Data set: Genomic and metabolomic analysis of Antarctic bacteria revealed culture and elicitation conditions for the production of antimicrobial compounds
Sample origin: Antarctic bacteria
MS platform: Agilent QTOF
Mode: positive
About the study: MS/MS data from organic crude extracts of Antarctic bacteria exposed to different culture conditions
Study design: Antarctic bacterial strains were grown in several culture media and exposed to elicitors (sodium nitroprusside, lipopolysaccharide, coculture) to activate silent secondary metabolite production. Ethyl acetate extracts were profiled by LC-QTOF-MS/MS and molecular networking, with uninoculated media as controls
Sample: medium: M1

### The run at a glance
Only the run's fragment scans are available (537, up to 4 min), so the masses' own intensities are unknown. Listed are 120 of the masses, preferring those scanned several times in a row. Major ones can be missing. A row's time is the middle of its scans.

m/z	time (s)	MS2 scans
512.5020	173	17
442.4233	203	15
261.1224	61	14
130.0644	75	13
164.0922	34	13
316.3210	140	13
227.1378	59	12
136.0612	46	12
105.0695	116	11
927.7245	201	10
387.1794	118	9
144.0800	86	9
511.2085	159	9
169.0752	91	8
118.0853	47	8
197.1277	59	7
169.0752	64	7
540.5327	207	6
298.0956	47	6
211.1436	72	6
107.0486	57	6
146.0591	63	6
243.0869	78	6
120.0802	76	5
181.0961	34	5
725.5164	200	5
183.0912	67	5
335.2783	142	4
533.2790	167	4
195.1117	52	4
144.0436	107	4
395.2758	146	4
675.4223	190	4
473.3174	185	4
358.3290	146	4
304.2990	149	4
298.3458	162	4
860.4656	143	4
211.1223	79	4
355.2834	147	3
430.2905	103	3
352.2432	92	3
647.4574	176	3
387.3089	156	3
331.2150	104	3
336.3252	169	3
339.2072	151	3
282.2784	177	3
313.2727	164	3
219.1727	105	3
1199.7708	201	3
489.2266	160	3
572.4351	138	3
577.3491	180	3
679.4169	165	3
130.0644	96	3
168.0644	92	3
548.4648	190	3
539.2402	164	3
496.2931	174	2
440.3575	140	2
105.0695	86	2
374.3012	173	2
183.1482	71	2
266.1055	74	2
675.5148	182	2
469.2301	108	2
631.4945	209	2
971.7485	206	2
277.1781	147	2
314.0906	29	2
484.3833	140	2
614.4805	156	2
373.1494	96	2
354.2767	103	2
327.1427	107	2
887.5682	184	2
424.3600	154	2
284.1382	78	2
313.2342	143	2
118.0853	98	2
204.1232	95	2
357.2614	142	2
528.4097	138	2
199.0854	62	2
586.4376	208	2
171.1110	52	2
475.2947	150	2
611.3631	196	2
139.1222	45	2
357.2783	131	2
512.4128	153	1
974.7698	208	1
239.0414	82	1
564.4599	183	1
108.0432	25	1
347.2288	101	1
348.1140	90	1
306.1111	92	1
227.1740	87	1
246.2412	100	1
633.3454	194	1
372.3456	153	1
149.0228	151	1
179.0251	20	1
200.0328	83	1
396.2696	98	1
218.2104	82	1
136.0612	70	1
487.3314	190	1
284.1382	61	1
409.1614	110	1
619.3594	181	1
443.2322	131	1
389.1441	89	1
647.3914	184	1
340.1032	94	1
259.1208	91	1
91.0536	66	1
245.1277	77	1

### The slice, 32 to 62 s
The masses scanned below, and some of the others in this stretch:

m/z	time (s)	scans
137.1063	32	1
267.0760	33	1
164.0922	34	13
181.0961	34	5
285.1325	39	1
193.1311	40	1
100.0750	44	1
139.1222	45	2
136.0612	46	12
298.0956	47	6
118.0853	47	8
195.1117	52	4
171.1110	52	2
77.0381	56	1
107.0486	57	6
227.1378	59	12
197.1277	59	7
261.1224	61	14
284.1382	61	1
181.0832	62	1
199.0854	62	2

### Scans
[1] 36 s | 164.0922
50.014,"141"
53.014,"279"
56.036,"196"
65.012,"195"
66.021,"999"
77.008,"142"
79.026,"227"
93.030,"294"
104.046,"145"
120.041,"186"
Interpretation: Assigned product ions: 65.012 C3HN2+, 53.014 C2HN2+. [M+H]+ of C7H9N5; best candidate, uncertain: 6-dimethylaminopurine, CN(C)c1ncnc2nc[nH]c12. (p = 0.66).
Possible structures for C7H9N5 [M+H]+ (probability):
6-dimethylaminopurine, CN(C)c1ncnc2nc[nH]c12 (0.66)
not listed (0.34)

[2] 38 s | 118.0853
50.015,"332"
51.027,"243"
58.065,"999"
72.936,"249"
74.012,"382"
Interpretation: Mass differences fit C2H4O2 to 58.065. Ion formula probably C5H12NO2+. (p = 0.89)

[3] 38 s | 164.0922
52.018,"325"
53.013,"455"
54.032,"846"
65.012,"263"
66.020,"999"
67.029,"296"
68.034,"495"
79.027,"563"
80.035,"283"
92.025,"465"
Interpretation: Assigned ions: 92.025 C4H2N3+, 53.013 C2HN2+, 52.018 C3H2N+. Likely formula C7H9N5 ([M+H]+, ion C7H10N5+). Much of the strong signal is not assigned to this ion.

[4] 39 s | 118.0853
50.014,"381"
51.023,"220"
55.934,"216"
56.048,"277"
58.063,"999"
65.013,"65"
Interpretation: Mass differences fit C2H4O2 to 58.063. Ion formula probably C5H12NO2+. (p = 0.56)

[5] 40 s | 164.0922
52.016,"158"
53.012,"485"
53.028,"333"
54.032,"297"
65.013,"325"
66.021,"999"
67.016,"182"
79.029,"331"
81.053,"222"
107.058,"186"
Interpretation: Fragments: 107.058 C6H7N2+, 79.029 C4H3N2+, 65.013 C3HN2+, 54.032 C3H4N+, 53.012 C2HN2+. Likely 6-dimethylaminopurine, CN(C)c1ncnc2nc[nH]c12 (C7H9N5, [M+H]+). (p = 0.81).
Possible structures for C7H9N5 [M+H]+ (probability):
6-dimethylaminopurine, CN(C)c1ncnc2nc[nH]c12 (0.81)
not listed (0.19)

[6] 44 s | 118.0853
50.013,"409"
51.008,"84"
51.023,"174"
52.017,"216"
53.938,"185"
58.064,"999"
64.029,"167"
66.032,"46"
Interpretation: Mass differences fit C2H4O2 to 58.064. Fragments: 58.064 C3H8N+, 52.017 C3H2N+. Ion formula probably C5H12NO2+. (p = 0.79)

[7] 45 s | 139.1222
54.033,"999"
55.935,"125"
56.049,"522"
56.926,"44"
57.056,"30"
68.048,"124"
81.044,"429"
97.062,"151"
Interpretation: Fragments: 56.049 C3H6N+, 54.033 C3H4N+. Ion formula C8H15N2+; adduct and structure open. (p = 0.99)

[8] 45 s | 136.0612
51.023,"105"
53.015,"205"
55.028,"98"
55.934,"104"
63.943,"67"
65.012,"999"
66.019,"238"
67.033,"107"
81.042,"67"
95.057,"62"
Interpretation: Ion formula C5H6N5+; adduct and structure open. A better scan would help confirm this. (p = 0.97)

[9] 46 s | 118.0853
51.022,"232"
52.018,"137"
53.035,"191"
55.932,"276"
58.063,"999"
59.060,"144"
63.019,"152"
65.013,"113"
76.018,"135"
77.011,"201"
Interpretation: Ion formula C5H12NO2+; adduct and structure open. A better scan would help confirm this. Much of the strong signal is not assigned to this ion.

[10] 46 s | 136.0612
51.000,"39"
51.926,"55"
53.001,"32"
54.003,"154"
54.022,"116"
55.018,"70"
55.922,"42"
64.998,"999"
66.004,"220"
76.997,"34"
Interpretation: Ion formula C5H6N5+; adduct and structure open. A better scan would help confirm this. Much of the strong signal is not assigned to this ion.

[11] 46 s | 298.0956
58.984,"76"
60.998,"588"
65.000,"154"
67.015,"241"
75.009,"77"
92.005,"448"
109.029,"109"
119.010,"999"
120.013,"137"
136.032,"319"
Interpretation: Likely 5'-methylthioadenosine, CSCC1OC(n2cnc3c(N)ncnc32)C(O)C1O (C11H15N5O3S, [M+H]+). (p = 0.77). Likely class: 5'-deoxyribonucleosides. A better scan would help confirm this.
Possible structures for C11H15N5O3S [M+H]+ (probability):
5'-methylthioadenosine, CSCC1OC(n2cnc3c(N)ncnc32)C(O)C1O (0.77)
not listed (0.23)

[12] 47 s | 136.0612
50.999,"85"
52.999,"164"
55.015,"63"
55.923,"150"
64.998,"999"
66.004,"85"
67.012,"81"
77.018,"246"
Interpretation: Ion formula C5H6N5+; adduct and structure open. A better scan would help confirm this. Much of the strong signal is not assigned to this ion.

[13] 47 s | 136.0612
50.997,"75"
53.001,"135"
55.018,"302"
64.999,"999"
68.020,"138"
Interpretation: Ion formula C5H6N5+; adduct and structure open. A better scan would help confirm this. Much of the strong signal is not assigned to this ion.

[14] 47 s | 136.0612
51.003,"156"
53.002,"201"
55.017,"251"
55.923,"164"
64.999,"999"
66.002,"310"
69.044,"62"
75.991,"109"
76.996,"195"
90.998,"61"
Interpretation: Ion formula C5H6N5+; adduct and structure open. A better scan would help confirm this. Much of the strong signal is not assigned to this ion.

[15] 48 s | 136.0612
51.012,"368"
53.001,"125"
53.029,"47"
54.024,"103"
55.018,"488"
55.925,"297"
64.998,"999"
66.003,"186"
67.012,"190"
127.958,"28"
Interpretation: Ion formula C5H6N5+; adduct and structure open. A better scan would help confirm this. Much of the strong signal is not assigned to this ion.

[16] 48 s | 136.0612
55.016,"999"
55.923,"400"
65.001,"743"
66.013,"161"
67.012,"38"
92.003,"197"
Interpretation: Ion formula C5H6N5+; adduct and structure open. A better scan would help confirm this. Much of the strong signal is not assigned to this ion.

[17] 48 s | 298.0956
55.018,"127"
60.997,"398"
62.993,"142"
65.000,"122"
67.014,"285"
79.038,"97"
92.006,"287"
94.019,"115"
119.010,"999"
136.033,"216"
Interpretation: Likely 5'-methylthioadenosine, CSCC1OC(n2cnc3c(N)ncnc32)C(O)C1O (C11H15N5O3S, [M+H]+). A better scan would help confirm this. (p = 0.77).
Possible structures for C11H15N5O3S [M+H]+ (probability):
5'-methylthioadenosine, CSCC1OC(n2cnc3c(N)ncnc32)C(O)C1O (0.77)
not listed (0.23)

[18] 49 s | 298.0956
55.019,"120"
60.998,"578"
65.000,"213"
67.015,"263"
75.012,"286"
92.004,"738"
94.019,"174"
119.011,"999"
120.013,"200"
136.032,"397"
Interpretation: Likely 5'-methylthioadenosine, CSCC1OC(n2cnc3c(N)ncnc32)C(O)C1O (C11H15N5O3S, [M+H]+). (p = 0.77). Likely class: 5'-deoxyribonucleosides. A better scan would help confirm this.
Possible structures for C11H15N5O3S [M+H]+ (probability):
5'-methylthioadenosine, CSCC1OC(n2cnc3c(N)ncnc32)C(O)C1O (0.77)
not listed (0.23)

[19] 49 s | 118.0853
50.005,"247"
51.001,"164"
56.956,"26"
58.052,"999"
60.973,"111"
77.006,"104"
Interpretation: Ion formula C5H12NO2+; adduct and structure open. Much of the strong signal is not assigned to this ion.

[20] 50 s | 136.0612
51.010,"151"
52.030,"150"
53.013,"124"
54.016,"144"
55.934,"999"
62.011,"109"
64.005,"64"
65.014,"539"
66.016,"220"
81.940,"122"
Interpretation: Ion formula C5H6N5+; adduct and structure open. Much of the strong signal is not assigned to this ion.

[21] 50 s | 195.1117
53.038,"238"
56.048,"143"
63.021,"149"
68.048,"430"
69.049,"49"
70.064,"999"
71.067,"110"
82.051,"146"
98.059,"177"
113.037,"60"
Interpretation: Fragment formulas: 70.064 C4H8N+, 68.048 C4H6N+. [M+H]+ of C10H14N2O2; probably O=C1C2CCCN2C(=O)C2CCCN12 or a near isomer. (p = 0.71)

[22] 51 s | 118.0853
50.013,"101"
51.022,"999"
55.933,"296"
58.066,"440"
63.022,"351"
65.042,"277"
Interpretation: Fragment formulas: 58.066 C3H8N+, 51.022 C4H3+. Ion formula probably C5H12NO2+. (p = 0.67)

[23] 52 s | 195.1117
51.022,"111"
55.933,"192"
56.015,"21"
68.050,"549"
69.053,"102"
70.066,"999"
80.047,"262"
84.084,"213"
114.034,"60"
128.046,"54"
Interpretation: Fragments: 70.066 C4H8N+, 68.050 C4H6N+, 51.022 C4H3+. Tentatively O=C1C2CCCN2C(=O)C2CCCN12 or a related isomer (C10H14N2O2, [M+H]+). (p = 0.59)

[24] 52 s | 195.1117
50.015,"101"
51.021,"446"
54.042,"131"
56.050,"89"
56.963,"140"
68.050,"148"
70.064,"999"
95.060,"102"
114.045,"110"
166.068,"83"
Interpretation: Tentatively O=C1C2CCCN2C(=O)C2CCCN12 or a related isomer (C10H14N2O2, [M+H]+). A better scan would help confirm this. (p = 0.57)

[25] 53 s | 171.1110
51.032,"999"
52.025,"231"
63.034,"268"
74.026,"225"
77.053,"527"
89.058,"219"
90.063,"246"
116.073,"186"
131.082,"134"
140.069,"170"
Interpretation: Mass differences fit CH5N to 140.069. Ion formula probably C8H15N2O2+. A better scan would help confirm this. Much of the strong signal is not assigned to this ion.

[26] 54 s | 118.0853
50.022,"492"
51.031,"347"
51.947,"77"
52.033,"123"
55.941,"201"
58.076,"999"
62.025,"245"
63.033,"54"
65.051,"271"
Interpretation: Mass differences fit C5H8 to 50.022. Ion formula C5H12NO2+; adduct and structure open. A better scan would help confirm this. (p = 0.94)

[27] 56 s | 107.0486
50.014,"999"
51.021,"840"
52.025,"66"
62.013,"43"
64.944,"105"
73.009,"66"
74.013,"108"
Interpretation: Ion formula C7H7O+; adduct and structure open. A better scan would help confirm this. (p = 0.97)

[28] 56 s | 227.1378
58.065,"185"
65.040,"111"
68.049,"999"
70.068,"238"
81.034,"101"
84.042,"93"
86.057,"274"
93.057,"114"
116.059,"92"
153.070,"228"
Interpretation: Likely formula C11H18N2O3 ([M+H]+, ion C11H19N2O3+). (p = 0.82)

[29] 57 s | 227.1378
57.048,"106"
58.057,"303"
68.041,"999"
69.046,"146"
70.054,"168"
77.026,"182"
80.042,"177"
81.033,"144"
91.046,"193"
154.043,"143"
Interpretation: Ion formula probably C11H19N2O3+. Much of the strong signal is not assigned to this ion.

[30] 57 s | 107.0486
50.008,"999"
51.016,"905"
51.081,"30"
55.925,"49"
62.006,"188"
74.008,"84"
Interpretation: Ion formula probably C7H7O+. Much of the strong signal is not assigned to this ion.

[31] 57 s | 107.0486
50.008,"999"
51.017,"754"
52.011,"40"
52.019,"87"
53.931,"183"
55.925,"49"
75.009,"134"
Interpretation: Ion formula probably C7H7O+. A better scan would help confirm this. Much of the strong signal is not assigned to this ion.

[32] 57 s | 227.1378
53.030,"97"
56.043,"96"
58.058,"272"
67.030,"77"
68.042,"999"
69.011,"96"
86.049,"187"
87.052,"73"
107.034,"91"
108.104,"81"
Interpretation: Ion formula probably C11H19N2O3+. Much of the strong signal is not assigned to this ion.

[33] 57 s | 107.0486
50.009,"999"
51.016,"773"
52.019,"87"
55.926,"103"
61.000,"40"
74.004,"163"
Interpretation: Ion formula probably C7H7O+. A better scan would help confirm this. Much of the strong signal is not assigned to this ion.

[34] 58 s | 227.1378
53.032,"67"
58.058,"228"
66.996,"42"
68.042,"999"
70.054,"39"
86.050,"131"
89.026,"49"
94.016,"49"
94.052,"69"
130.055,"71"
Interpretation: Ion formula probably C11H19N2O3+. Much of the strong signal is not assigned to this ion.

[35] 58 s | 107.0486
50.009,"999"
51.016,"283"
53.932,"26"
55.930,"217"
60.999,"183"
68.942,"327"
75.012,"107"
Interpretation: Ion formula probably C7H7O+. A better scan would help confirm this. Much of the strong signal is not assigned to this ion.

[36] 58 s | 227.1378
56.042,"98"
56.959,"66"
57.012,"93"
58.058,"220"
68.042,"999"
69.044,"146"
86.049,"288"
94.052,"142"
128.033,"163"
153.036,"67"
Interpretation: Ion formula probably C11H19N2O3+. Much of the strong signal is not assigned to this ion.

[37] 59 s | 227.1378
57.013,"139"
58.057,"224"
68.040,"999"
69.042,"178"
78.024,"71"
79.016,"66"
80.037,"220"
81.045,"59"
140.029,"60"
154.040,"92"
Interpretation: Assigned ions: 81.045 C4H5N2+, 79.016 C5H3O+. Ion formula probably C11H19N2O3+. Much of the strong signal is not assigned to this ion.

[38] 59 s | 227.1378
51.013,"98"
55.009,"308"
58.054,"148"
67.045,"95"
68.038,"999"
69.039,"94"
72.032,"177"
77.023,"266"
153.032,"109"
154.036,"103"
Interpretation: Ion formula probably C11H19N2O3+. A better scan would help confirm this. Much of the strong signal is not assigned to this ion.

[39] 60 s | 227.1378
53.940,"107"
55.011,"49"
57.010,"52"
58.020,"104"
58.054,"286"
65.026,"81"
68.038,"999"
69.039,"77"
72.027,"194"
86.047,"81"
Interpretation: Ion formula probably C11H19N2O3+. (p = 0.65).
Possible structures for C11H18N2O3 [M+H]+ (probability):
Amobarbital, CCC1(CCC(C)C)C(=O)N=C(O)NC1=O (0.15)
not listed (0.85)

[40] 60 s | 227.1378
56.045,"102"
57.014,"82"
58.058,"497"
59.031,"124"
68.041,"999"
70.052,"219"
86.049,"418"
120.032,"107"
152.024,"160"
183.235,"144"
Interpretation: Ion formula probably C11H19N2O3+. A better scan would help confirm this. Much of the strong signal is not assigned to this ion.

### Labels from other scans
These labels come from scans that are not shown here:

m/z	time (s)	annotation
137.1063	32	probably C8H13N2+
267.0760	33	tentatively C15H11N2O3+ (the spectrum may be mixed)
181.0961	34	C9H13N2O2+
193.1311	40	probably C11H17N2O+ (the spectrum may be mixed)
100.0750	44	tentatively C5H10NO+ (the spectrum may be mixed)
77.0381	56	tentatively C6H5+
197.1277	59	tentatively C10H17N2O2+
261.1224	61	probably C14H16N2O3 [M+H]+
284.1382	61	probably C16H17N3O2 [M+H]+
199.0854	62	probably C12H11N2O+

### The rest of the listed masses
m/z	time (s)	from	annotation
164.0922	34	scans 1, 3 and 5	likely 6-dimethylaminopurine, C7H9N5 [M+H]+
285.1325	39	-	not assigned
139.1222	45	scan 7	C8H15N2+
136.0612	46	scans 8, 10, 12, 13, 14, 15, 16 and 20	probably C5H6N5+
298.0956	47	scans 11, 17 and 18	likely 5'-methylthioadenosine, C11H15N5O3S [M+H]+
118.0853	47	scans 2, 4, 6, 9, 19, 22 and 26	tentatively C5H12NO2+
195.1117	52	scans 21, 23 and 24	likely O=C1C2CCCN2C(=O)C2CCCN12 or an isomer, C10H14N2O2 [M+H]+
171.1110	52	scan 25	tentatively C8H15N2O2+ (the spectrum may be mixed)
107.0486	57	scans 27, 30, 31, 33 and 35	probably C7H7O+
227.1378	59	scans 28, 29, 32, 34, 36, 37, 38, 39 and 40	probably C11H18N2O3 [M+H]+
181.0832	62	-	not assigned